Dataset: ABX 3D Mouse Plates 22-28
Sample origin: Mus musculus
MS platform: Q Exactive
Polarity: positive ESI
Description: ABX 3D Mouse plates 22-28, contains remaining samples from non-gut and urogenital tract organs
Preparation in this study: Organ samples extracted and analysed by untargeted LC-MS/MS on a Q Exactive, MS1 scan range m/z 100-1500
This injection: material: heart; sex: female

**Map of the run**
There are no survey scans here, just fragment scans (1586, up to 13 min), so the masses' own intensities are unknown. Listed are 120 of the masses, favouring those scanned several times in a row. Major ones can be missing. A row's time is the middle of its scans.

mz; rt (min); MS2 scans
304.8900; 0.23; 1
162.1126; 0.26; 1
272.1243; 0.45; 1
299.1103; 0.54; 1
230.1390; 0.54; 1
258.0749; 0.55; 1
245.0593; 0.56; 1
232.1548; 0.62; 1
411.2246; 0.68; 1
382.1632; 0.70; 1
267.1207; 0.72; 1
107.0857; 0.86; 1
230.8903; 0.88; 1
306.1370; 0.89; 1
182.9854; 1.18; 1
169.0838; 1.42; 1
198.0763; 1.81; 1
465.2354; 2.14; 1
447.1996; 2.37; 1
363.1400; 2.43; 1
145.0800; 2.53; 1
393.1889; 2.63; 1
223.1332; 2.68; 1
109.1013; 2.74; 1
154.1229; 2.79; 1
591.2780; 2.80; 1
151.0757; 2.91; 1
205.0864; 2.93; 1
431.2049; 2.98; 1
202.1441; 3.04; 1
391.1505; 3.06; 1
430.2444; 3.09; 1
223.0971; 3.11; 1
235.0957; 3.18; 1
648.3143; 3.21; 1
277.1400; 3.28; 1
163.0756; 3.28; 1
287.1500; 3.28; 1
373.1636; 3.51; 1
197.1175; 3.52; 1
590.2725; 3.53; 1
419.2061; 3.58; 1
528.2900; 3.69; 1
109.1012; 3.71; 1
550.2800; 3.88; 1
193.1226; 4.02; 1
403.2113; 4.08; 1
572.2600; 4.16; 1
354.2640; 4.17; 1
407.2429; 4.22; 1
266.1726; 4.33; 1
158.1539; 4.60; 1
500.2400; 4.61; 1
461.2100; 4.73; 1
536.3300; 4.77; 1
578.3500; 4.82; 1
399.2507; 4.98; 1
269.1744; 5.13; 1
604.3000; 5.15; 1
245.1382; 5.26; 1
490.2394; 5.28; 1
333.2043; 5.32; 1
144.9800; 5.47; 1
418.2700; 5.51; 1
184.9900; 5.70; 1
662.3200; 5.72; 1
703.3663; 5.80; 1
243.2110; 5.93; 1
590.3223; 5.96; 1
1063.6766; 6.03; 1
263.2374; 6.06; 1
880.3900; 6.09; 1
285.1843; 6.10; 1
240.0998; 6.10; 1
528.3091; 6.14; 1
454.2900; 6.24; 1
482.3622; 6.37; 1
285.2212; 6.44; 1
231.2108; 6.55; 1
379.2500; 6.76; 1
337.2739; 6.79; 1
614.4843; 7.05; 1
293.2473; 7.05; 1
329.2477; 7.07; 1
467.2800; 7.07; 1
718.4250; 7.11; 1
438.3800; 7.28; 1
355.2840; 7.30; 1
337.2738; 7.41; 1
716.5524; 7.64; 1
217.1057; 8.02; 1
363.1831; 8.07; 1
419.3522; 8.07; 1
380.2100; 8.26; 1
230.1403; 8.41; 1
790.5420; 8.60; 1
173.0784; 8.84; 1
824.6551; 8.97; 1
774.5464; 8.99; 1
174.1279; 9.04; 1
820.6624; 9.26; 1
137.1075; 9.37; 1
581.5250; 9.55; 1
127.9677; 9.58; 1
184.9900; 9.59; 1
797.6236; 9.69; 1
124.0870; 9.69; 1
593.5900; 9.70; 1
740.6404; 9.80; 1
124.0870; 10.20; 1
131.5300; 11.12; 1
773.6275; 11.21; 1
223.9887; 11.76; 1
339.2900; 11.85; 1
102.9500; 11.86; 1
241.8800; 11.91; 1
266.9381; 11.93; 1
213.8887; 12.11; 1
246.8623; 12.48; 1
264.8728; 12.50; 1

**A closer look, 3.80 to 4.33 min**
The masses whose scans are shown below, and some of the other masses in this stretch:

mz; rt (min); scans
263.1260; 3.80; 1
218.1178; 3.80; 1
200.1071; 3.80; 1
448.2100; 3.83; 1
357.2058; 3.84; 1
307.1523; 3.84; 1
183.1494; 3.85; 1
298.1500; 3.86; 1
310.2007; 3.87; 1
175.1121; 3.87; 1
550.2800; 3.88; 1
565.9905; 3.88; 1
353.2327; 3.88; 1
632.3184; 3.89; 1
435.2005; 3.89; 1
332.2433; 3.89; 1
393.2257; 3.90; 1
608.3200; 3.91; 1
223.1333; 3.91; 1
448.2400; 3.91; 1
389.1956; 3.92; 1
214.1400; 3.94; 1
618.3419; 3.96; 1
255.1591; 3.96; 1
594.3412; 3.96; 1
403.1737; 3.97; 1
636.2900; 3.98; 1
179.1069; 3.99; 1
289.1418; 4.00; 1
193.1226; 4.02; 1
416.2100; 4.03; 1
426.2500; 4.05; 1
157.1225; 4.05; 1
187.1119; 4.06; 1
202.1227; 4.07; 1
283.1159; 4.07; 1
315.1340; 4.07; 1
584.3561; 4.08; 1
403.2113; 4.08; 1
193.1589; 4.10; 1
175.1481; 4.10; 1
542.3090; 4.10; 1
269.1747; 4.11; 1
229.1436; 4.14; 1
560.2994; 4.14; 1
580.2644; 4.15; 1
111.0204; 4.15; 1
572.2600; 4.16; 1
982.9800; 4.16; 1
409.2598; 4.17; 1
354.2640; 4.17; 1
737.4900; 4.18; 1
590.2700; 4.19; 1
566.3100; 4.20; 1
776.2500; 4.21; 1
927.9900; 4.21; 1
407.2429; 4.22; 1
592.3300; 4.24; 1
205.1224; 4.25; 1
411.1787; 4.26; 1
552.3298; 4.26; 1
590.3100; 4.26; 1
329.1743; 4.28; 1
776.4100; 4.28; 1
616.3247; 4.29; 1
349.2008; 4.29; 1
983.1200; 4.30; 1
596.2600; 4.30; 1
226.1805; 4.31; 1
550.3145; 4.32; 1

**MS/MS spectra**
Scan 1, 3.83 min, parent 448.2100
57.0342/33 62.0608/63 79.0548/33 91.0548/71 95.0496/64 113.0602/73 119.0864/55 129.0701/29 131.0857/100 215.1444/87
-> Small ions: 131.0857 C10H11+, 129.0701 C10H9+, 119.0864 C9H11+, 113.0602 C6H9O2+, 95.0496 C6H7O+, 91.0548 C7H7+, 79.0548 C6H7+, 62.0608 C2H8NO+, 57.0342 C3H5O+. Commonly read as 91.0548 (benzyl or tropylium), though other structures fit. Formula: undetermined. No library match.

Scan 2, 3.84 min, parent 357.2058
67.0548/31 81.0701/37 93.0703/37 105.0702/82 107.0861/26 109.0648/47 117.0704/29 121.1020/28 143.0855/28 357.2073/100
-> The ion is C22H29O4+.
Annotated peaks:
- m/z 67.0548 C5H7+
- m/z 81.0701 C6H9+
- m/z 93.0703 C7H9+
- m/z 105.0702 C8H9+
- m/z 107.0861 C8H11+
- m/z 109.0648 C7H9O+
- m/z 117.0704 C9H9+
- m/z 121.1020 C9H13+
- m/z 143.0855 C11H11+
- m/z 357.2073 C22H29O4+ precursor

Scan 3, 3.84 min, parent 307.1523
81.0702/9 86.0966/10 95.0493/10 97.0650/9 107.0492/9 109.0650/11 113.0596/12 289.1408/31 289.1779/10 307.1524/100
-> Small ions: 109.0650 C7H9O+, 107.0492 C7H7O+, 97.0650 C6H9O+, 95.0493 C6H7O+, 86.0966 C5H12N+, 81.0702 C6H9+. Commonly read as 86.0966 (leucine or isoleucine immonium), though other structures fit. Formula: undetermined. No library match.

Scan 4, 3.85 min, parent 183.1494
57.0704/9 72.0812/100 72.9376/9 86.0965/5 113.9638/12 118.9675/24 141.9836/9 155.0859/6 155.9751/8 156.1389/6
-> Ion formula probably C10H19N2O+.
Annotated peaks:
- m/z 57.0704 C4H9+
- m/z 72.0812 C4H10N+
- m/z 86.0965 C5H12N+ loss of C5H7NO
- m/z 156.1389 C9H18NO+ loss of HCN

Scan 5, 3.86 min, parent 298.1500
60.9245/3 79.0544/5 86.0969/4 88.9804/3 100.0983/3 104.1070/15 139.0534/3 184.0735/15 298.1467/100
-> Small ions: 104.1070 C5H14NO+, 86.0969 C5H12N+, 79.0544 C6H7+. Commonly read as 104.1070 (choline), though other structures fit. Formula: undetermined. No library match.

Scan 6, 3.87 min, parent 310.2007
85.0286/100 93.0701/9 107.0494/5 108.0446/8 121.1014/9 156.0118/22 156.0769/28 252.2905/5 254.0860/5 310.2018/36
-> The ion is C17H28NO4+.
Annotated peaks:
- m/z 85.0286 C4H5O2+
- m/z 93.0701 C7H9+
- m/z 107.0494 C7H7O+
- m/z 108.0446 C6H6NO+
- m/z 121.1014 C9H13+
- m/z 310.2018 C17H28NO4+ precursor

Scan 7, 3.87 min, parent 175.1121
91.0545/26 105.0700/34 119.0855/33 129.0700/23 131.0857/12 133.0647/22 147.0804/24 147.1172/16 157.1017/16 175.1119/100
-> The ion is C12H15O+.
Annotated peaks:
- m/z 91.0545 C7H7+ loss of C5H8O
- m/z 105.0700 C8H9+ loss of C4H6O
- m/z 119.0855 C9H11+ loss of C3H4O
- m/z 129.0700 C10H9+ loss of C2H6O
- m/z 131.0857 C10H11+ loss of C2H4O
- m/z 133.0647 C9H9O+ loss of C3H6
- m/z 147.0804 C10H11O+ loss of C2H4
- m/z 147.1172 C11H15+ loss of CO
- m/z 157.1017 C12H13+ loss of H2O
- m/z 175.1119 C12H15O+ precursor

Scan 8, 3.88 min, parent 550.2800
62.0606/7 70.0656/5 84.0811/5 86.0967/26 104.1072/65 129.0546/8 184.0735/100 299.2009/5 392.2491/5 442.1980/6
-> Formula candidates: C32H40NO7+ 0.69. Top candidate: [M+H]+ of C32H39NO7. If C32H40NO7+: assigned product ions: 299.2009 C20H27O2+, 129.0546 C6H9O3+, 104.1072 C5H14NO+, 86.0967 C5H12N+, 84.0811 C5H10N+, 70.0656 C4H8N+, 62.0606 C2H8NO+. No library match.

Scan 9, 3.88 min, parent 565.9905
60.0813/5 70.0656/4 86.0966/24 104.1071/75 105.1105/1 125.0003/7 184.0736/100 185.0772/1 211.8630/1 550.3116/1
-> Small ions: 104.1071 C5H14NO+, 86.0966 C5H12N+. Commonly read as 104.1071 (choline), though other structures fit. Formula: undetermined. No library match.

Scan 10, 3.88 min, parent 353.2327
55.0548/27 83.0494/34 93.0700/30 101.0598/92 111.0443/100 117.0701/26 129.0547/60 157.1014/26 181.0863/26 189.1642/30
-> The ion is C20H33O5+.
Annotated peaks:
- m/z 55.0548 C4H7+
- m/z 83.0494 C5H7O+
- m/z 93.0700 C7H9+
- m/z 101.0598 C5H9O2+
- m/z 111.0443 C6H7O2+
- m/z 117.0701 C9H9+
- m/z 129.0547 C6H9O3+
- m/z 157.1014 C12H13+
- m/z 181.0863 C10H13O3+
- m/z 189.1642 C14H21+

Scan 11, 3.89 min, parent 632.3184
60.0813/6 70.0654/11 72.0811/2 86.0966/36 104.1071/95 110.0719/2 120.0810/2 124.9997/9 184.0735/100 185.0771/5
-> Small ions: 104.1071 C5H14NO+, 86.0966 C5H12N+, 70.0654 C4H8N+, 60.0813 C3H10N+. Commonly read as 104.1071 (choline), though other structures fit. Formula candidates: C32H46N3O10+ 0.18. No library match.

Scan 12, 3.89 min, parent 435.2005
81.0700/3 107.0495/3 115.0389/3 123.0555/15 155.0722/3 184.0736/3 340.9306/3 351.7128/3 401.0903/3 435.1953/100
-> Small ions: 123.0555 C6H7N2O+, 115.0389 C5H7O3+, 107.0495 C7H7O+, 81.0700 C6H9+. Formula: undetermined. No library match.

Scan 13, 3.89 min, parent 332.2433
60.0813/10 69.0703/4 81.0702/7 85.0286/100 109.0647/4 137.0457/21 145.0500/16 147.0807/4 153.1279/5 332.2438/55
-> Lipid: CAR 10:0;O (C17H33NO5, [M+H]+). The places of the oxygens and of any double bond are not determined.
Annotated peaks:
- m/z 60.0813 C3H10N+
- m/z 81.0702 C6H9+
- m/z 85.0286 C4H5O2+
- m/z 145.0500 C6H9O4+
- m/z 153.1279 C10H17O+
- m/z 332.2438 C17H34NO5+ precursor

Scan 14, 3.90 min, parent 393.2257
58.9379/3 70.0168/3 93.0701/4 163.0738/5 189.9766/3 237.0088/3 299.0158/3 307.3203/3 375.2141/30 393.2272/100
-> Ion C20H34NaO6+, likely [M+Na]+ of C20H34O6; structure open.
Annotated peaks:
- m/z 93.0701 C7H9+
- m/z 163.0738 C8H12NaO2+
- m/z 375.2141 C20H32NaO5+ loss of H2O
- m/z 393.2272 C20H34NaO6+ precursor
Candidates for C20H34O6 [M+Na]+, with the chance of each:
- 6-keto-PGF1a, CCCCCC(O)C=CC1C(O)CC(O)C1CC(=O)CCCCC(=O)O: 47%
- something else: 53%

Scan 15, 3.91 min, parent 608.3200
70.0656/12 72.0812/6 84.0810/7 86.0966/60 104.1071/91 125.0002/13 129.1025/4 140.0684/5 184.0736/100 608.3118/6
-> Small ions: 104.1071 C5H14NO+, 86.0966 C5H12N+, 84.0810 C5H10N+, 72.0812 C4H10N+, 70.0656 C4H8N+. Commonly read as 104.1071 (choline), though other structures fit. Formula candidates: C33H47NNaO8+ 0.49. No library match.

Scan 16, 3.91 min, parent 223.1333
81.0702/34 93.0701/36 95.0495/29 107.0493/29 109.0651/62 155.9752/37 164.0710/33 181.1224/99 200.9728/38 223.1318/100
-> The ion is C13H19O3+.
Annotated peaks:
- m/z 81.0702 C6H9+
- m/z 93.0701 C7H9+
- m/z 95.0495 C6H7O+
- m/z 107.0493 C7H7O+
- m/z 109.0651 C7H9O+
- m/z 181.1224 C11H17O2+ loss of C2H2O
- m/z 223.1318 C13H19O3+ precursor

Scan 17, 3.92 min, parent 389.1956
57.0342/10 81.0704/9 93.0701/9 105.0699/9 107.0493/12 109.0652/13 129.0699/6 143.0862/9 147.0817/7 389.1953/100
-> The ion is C22H29O6+.
Annotated peaks:
- m/z 57.0342 C3H5O+
- m/z 81.0704 C6H9+
- m/z 93.0701 C7H9+
- m/z 105.0699 C8H9+
- m/z 107.0493 C7H7O+
- m/z 109.0652 C7H9O+
- m/z 129.0699 C10H9+
- m/z 143.0862 C11H11+
- m/z 389.1953 C22H29O6+ precursor

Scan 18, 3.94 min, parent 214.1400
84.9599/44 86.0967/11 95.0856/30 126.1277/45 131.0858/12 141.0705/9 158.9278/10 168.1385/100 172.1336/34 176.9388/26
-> Small ions: 86.0967 C5H12N+. Formula: undetermined. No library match.

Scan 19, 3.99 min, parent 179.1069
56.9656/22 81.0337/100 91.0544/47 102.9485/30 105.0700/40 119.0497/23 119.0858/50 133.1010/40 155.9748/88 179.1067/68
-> The ion is C11H15O2+.
Annotated peaks:
- m/z 81.0337 C5H5O+ loss of C6H10O
- m/z 91.0544 C7H7+ loss of C4H8O2
- m/z 105.0700 C8H9+ loss of C3H6O2
- m/z 119.0497 C8H7O+ loss of C3H8O
- m/z 119.0858 C9H11+ loss of C2H4O2
- m/z 133.1010 C10H13+ loss of CH2O2
- m/z 179.1067 C11H15O2+ precursor

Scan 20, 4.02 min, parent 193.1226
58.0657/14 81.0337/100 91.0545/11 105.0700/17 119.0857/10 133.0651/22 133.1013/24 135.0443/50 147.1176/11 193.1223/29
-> The ion is C12H17O2+.
Annotated peaks:
- m/z 81.0337 C5H5O+
- m/z 91.0545 C7H7+
- m/z 105.0700 C8H9+ loss of C4H8O2
- m/z 119.0857 C9H11+ loss of C3H6O2
- m/z 133.0651 C9H9O+ loss of C3H8O
- m/z 133.1013 C10H13+ loss of C2H4O2
- m/z 135.0443 C8H7O2+ loss of C4H10
- m/z 147.1176 C11H15+ loss of CH2O2
- m/z 193.1223 C12H17O2+ precursor

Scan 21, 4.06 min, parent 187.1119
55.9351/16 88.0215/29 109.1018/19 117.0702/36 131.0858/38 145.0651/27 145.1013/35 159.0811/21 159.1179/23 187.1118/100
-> The ion is C13H15O+.
Annotated peaks:
- m/z 117.0702 C9H9+ loss of C4H6O
- m/z 131.0858 C10H11+ loss of C3H4O
- m/z 145.0651 C10H9O+ loss of C3H6
- m/z 145.1013 C11H13+ loss of C2H2O
- m/z 159.0811 C11H11O+ loss of C2H4
- m/z 159.1179 C12H15+ loss of CO
- m/z 187.1118 C13H15O+ precursor

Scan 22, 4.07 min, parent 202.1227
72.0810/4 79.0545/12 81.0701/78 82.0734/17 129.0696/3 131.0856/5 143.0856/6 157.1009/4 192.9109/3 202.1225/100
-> The ion is C13H16NO+.
Annotated peaks:
- m/z 72.0810 C4H10N+
- m/z 79.0545 C6H7+
- m/z 81.0701 C6H9+
- m/z 131.0856 C10H11+ loss of C3H5NO
- m/z 143.0856 C11H11+ loss of C2H5NO
- m/z 157.1009 C12H13+ loss of CH3NO
- m/z 202.1225 C13H16NO+ precursor

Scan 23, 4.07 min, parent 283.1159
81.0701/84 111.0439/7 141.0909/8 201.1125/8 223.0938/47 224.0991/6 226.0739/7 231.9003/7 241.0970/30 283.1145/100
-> Ion C12H20NaO6+, likely [M+Na]+ of C12H20O6; structure open. Class: Carboxylic acids and derivatives.
Annotated peaks:
- m/z 81.0701 C6H9+
- m/z 111.0439 C6H7O2+
- m/z 141.0909 C8H13O2+
- m/z 201.1125 C10H17O4+ loss of C2H3NaO2
- m/z 223.0938 C10H16NaO4+ loss of C2H4O2
- m/z 283.1145 C12H20NaO6+ precursor
Candidates for C12H20O6 [M+Na]+, with the chance of each:
- 2,2-bis(acetyloxymethyl)butyl acetate, CCC(COC(C)=O)(COC(C)=O)COC(C)=O: 12%
- 4,6-diacetyloxyhexyl acetate, CC(=O)OCCCC(CCOC(C)=O)OC(C)=O: 11%
- 4,5-diacetyloxyhexyl acetate, CC(=O)OCCCC(OC(C)=O)C(C)OC(C)=O: 3%
- something else: 74%

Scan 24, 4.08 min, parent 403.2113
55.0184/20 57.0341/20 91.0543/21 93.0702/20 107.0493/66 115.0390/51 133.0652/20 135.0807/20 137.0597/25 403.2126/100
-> The ion is C23H31O6+.
Annotated peaks:
- m/z 55.0184 C3H3O+
- m/z 57.0341 C3H5O+
- m/z 91.0543 C7H7+
- m/z 93.0702 C7H9+
- m/z 107.0493 C7H7O+
- m/z 115.0390 C5H7O3+
- m/z 133.0652 C9H9O+
- m/z 135.0807 C9H11O+
- m/z 137.0597 C8H9O2+
- m/z 403.2126 C23H31O6+ precursor

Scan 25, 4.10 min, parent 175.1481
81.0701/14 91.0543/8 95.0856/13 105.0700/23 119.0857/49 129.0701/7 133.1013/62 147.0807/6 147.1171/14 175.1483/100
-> The ion is C13H19+.
Annotated peaks:
- m/z 81.0701 C6H9+ loss of C7H10
- m/z 91.0543 C7H7+ loss of C6H12
- m/z 95.0856 C7H11+ loss of C6H8
- m/z 105.0700 C8H9+ loss of C5H10
- m/z 119.0857 C9H11+ loss of C4H8
- m/z 133.1013 C10H13+ loss of C3H6
- m/z 147.1171 C11H15+ loss of C2H4
- m/z 175.1483 C13H19+ precursor
Candidates for C13H20O [M+H-H2O]+, with the chance of each:
- 2,5,5-trimethyl-1,3,6,7-tetrahydronaphthalen-2-ol, CC1(O)CC=C2C(=CCCC2(C)C)C1: 12%
- CC1=CC2=CC(O)CC(C)(C)C2CC1 (in silico): 3%
- something else: 85%

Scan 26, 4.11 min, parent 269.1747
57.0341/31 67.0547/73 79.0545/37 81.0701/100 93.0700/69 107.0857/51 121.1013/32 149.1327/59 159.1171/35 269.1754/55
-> The ion is C15H25O4+.
Annotated peaks:
- m/z 57.0341 C3H5O+
- m/z 67.0547 C5H7+
- m/z 79.0545 C6H7+
- m/z 81.0701 C6H9+
- m/z 93.0700 C7H9+
- m/z 107.0857 C8H11+
- m/z 121.1013 C9H13+
- m/z 149.1327 C11H17+
- m/z 159.1171 C12H15+
- m/z 269.1754 C15H25O4+ precursor

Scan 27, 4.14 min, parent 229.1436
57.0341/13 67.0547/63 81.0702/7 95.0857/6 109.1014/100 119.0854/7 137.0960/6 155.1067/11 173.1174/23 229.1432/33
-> Ion C12H21O4+, likely [M+H]+ of C12H20O4; structure open.
Annotated peaks:
- m/z 57.0341 C3H5O+
- m/z 67.0547 C5H7+
- m/z 81.0702 C6H9+
- m/z 95.0857 C7H11+
- m/z 109.1014 C8H13+
- m/z 119.0854 C9H11+
- m/z 137.0960 C9H13O+ loss of C3H8O3
- m/z 155.1067 C9H15O2+ loss of C3H6O2
- m/z 173.1174 C9H17O3+ loss of C3H4O
- m/z 229.1432 C12H21O4+ precursor

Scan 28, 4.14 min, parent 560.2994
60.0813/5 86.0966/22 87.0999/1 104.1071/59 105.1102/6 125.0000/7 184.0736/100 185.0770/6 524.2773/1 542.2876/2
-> Level 4: C27H46NO9P | [M+H]+.
Annotated peaks:
- m/z 60.0813 C3H10N+
- m/z 86.0966 C5H12N+
- m/z 104.1071 C5H14NO+
- m/z 125.0000 C2H6O4P+
- m/z 184.0736 C5H15NO4P+

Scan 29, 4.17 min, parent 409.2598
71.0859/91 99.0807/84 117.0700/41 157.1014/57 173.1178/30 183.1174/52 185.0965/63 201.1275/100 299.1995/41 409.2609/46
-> The ion is C23H37O6+.
Annotated peaks:
- m/z 71.0859 C5H11+
- m/z 99.0807 C6H11O+
- m/z 117.0700 C9H9+
- m/z 157.1014 C12H13+
- m/z 173.1178 C9H17O3+
- m/z 183.1174 C14H15+
- m/z 185.0965 C13H13O+
- m/z 201.1275 C14H17O+
- m/z 409.2609 C23H37O6+ precursor

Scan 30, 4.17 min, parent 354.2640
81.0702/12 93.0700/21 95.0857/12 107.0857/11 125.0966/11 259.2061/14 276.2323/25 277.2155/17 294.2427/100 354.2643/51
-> The ion is C20H36NO4+.
Annotated peaks:
- m/z 81.0702 C6H9+
- m/z 93.0700 C7H9+
- m/z 95.0857 C7H11+
- m/z 107.0857 C8H11+
- m/z 125.0966 C8H13O+
- m/z 259.2061 C18H27O+
- m/z 276.2323 C18H30NO+ loss of C2H6O3
- m/z 277.2155 C18H29O2+ loss of C2H7NO2
- m/z 294.2427 C18H32NO2+ loss of C2H4O2
- m/z 354.2643 C20H36NO4+ precursor

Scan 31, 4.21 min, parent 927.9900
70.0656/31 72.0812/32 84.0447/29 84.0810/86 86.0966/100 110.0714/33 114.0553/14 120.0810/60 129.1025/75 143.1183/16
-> Small ions: 143.1183 C7H15N2O+, 129.1025 C6H13N2O+, 120.0810 C8H10N+, 114.0553 C5H8NO2+, 110.0714 C5H8N3+, 86.0966 C5H12N+, 84.0810 C5H10N+, 84.0447 C4H6NO+, 72.0812 C4H10N+, 70.0656 C4H8N+. Commonly read as 120.0810 (phenylalanine immonium), 110.0714 (histidine immonium), 86.0966 (leucine or isoleucine immonium), though other structures fit. Formula: undetermined. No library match.

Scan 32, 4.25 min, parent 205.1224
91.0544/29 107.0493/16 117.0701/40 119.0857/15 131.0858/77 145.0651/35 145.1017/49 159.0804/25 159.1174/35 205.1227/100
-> The ion is C13H17O2+.
Annotated peaks:
- m/z 91.0544 C7H7+
- m/z 107.0493 C7H7O+ loss of C6H10O
- m/z 117.0701 C9H9+ loss of C4H8O2
- m/z 119.0857 C9H11+ loss of C4H6O2
- m/z 131.0858 C10H11+ loss of C3H6O2
- m/z 145.0651 C10H9O+ loss of C3H8O
- m/z 145.1017 C11H13+ loss of C2H4O2
- m/z 159.0804 C11H11O+ loss of C2H6O
- m/z 159.1174 C12H15+ loss of CH2O2
- m/z 205.1227 C13H17O2+ precursor

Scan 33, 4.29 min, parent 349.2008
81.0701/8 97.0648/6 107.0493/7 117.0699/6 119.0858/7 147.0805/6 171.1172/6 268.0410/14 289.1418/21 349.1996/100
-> Ion C20H29O5+, likely [M+H]+ of C20H28O5; structure open.
Annotated peaks:
- m/z 81.0701 C6H9+
- m/z 97.0648 C6H9O+
- m/z 107.0493 C7H7O+
- m/z 117.0699 C9H9+
- m/z 119.0858 C9H11+
- m/z 147.0805 C10H11O+
- m/z 171.1172 C13H15+
- m/z 349.1996 C20H29O5+ precursor

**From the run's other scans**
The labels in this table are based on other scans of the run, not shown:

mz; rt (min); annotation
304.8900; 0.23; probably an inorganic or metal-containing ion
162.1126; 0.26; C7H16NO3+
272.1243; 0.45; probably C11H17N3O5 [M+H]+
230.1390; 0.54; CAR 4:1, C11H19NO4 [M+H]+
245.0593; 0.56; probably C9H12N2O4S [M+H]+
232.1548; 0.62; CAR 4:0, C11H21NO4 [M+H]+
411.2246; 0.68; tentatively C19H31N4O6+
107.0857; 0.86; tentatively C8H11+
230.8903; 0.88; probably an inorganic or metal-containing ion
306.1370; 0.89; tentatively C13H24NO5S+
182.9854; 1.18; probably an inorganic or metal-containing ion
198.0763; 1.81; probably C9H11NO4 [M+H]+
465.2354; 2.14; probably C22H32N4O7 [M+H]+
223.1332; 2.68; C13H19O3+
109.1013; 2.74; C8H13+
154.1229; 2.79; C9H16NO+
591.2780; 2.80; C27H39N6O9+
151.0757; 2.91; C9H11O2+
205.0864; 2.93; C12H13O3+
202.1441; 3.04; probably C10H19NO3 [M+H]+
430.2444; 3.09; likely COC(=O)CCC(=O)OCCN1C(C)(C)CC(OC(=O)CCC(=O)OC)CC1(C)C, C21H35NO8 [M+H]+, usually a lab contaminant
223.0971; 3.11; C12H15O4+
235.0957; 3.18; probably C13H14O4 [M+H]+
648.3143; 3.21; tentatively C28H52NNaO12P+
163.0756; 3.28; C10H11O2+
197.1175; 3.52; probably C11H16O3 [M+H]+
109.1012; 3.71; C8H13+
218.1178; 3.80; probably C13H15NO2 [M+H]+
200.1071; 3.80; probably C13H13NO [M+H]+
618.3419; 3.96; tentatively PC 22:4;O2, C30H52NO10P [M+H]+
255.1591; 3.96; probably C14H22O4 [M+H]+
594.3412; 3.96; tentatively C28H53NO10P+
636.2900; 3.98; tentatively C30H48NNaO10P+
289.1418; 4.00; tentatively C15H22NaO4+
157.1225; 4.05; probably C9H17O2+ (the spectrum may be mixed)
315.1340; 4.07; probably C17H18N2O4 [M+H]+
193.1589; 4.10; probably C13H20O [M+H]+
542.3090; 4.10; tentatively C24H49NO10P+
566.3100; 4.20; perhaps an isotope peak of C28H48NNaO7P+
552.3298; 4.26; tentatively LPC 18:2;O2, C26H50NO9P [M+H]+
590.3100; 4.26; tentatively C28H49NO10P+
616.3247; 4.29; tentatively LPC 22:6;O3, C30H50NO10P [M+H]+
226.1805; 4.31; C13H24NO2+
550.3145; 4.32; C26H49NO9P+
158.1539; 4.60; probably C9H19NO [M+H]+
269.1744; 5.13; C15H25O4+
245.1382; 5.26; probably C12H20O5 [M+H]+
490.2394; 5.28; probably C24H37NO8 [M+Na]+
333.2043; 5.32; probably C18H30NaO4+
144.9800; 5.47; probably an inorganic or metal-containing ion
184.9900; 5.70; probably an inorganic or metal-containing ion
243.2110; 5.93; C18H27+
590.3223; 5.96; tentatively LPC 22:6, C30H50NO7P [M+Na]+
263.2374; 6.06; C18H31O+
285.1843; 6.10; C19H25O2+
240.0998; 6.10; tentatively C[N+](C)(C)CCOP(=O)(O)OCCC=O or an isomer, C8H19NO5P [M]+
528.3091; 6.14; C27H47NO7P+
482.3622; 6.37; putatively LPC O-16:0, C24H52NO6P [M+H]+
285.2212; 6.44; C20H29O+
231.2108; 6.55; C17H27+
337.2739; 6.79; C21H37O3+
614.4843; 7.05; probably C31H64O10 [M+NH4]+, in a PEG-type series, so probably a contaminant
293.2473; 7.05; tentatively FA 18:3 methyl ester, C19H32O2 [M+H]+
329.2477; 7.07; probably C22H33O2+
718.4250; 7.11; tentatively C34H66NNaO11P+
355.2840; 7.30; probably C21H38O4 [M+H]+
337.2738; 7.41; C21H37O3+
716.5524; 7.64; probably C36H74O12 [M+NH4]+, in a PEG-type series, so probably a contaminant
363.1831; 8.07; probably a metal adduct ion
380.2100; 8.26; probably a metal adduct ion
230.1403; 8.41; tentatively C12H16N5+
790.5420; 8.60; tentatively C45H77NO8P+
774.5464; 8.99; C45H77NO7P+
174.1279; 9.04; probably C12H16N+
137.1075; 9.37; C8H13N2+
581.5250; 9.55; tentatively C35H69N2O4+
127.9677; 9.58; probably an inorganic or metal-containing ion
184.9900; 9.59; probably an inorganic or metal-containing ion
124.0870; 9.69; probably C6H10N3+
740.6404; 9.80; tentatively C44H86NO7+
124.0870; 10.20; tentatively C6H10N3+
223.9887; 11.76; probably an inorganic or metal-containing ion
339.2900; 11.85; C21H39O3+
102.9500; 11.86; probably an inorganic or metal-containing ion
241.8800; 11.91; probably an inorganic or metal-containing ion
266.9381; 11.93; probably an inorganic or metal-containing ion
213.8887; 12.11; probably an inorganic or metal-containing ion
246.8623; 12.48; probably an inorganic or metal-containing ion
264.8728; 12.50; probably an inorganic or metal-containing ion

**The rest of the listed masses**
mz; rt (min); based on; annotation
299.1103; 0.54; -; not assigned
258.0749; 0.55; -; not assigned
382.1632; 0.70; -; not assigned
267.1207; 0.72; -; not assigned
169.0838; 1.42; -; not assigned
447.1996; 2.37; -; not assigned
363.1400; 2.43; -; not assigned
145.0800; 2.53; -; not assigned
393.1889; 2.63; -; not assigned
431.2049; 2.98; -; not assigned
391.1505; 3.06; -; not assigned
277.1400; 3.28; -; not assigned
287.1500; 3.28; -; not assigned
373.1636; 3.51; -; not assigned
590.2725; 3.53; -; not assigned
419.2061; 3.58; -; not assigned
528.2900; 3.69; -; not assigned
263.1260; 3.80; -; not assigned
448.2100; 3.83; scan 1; not assigned
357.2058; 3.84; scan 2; C22H29O4+
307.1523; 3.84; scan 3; not assigned
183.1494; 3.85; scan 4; tentatively C10H19N2O+
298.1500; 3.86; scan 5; not assigned
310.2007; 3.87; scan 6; C17H28NO4+
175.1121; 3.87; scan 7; C12H15O+
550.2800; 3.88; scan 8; not assigned
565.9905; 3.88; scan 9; not assigned
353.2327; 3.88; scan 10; C20H33O5+
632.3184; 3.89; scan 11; not assigned
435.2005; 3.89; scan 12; not assigned
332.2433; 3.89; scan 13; CAR 10:0;O, C17H33NO5 [M+H]+
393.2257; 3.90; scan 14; probably C20H34O6 [M+Na]+
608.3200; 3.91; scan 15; not assigned
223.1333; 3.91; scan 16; C13H19O3+
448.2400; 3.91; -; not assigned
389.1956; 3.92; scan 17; C22H29O6+
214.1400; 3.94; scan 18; not assigned
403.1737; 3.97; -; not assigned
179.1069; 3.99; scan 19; C11H15O2+
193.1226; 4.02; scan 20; C12H17O2+
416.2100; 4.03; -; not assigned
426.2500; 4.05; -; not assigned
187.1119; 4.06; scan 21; C13H15O+
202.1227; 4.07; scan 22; C13H16NO+
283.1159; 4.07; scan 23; probably C12H20O6 [M+Na]+
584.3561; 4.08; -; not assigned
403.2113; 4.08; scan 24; C23H31O6+
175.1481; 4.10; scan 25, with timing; probably [M+H-H2O]+ of the molecule that gives 193.1589 (C13H20O)
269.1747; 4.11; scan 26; C15H25O4+
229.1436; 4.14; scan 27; probably C12H20O4 [M+H]+
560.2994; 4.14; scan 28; probably C27H46NO9P [M+H]+
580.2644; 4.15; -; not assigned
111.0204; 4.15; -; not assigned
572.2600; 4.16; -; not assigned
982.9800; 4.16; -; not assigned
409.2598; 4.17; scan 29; C23H37O6+
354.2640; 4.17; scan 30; C20H36NO4+
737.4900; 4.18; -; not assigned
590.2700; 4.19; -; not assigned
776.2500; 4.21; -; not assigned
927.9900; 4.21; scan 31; not assigned
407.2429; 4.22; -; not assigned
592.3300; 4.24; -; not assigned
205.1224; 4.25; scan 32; C13H17O2+
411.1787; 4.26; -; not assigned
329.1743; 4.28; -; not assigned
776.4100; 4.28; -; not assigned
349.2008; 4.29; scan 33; probably C20H28O5 [M+H]+
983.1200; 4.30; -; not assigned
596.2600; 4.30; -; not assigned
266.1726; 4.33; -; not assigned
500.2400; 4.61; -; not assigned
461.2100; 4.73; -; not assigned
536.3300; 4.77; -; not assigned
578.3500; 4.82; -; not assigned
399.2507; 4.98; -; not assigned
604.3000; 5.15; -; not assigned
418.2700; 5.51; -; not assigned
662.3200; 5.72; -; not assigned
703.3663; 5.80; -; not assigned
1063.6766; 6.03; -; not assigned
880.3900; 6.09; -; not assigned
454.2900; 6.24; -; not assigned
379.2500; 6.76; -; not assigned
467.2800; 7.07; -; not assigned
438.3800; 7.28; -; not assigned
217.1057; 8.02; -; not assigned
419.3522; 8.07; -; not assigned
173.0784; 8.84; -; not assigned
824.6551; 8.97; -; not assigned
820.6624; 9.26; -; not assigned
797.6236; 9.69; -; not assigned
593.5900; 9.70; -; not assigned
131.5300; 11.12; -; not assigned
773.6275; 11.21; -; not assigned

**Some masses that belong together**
- At 4.10 min, 2 masses probably come from one molecule, C13H20O: 193.1589 [M+H]+ and 175.1481 [M+H-H2O]+.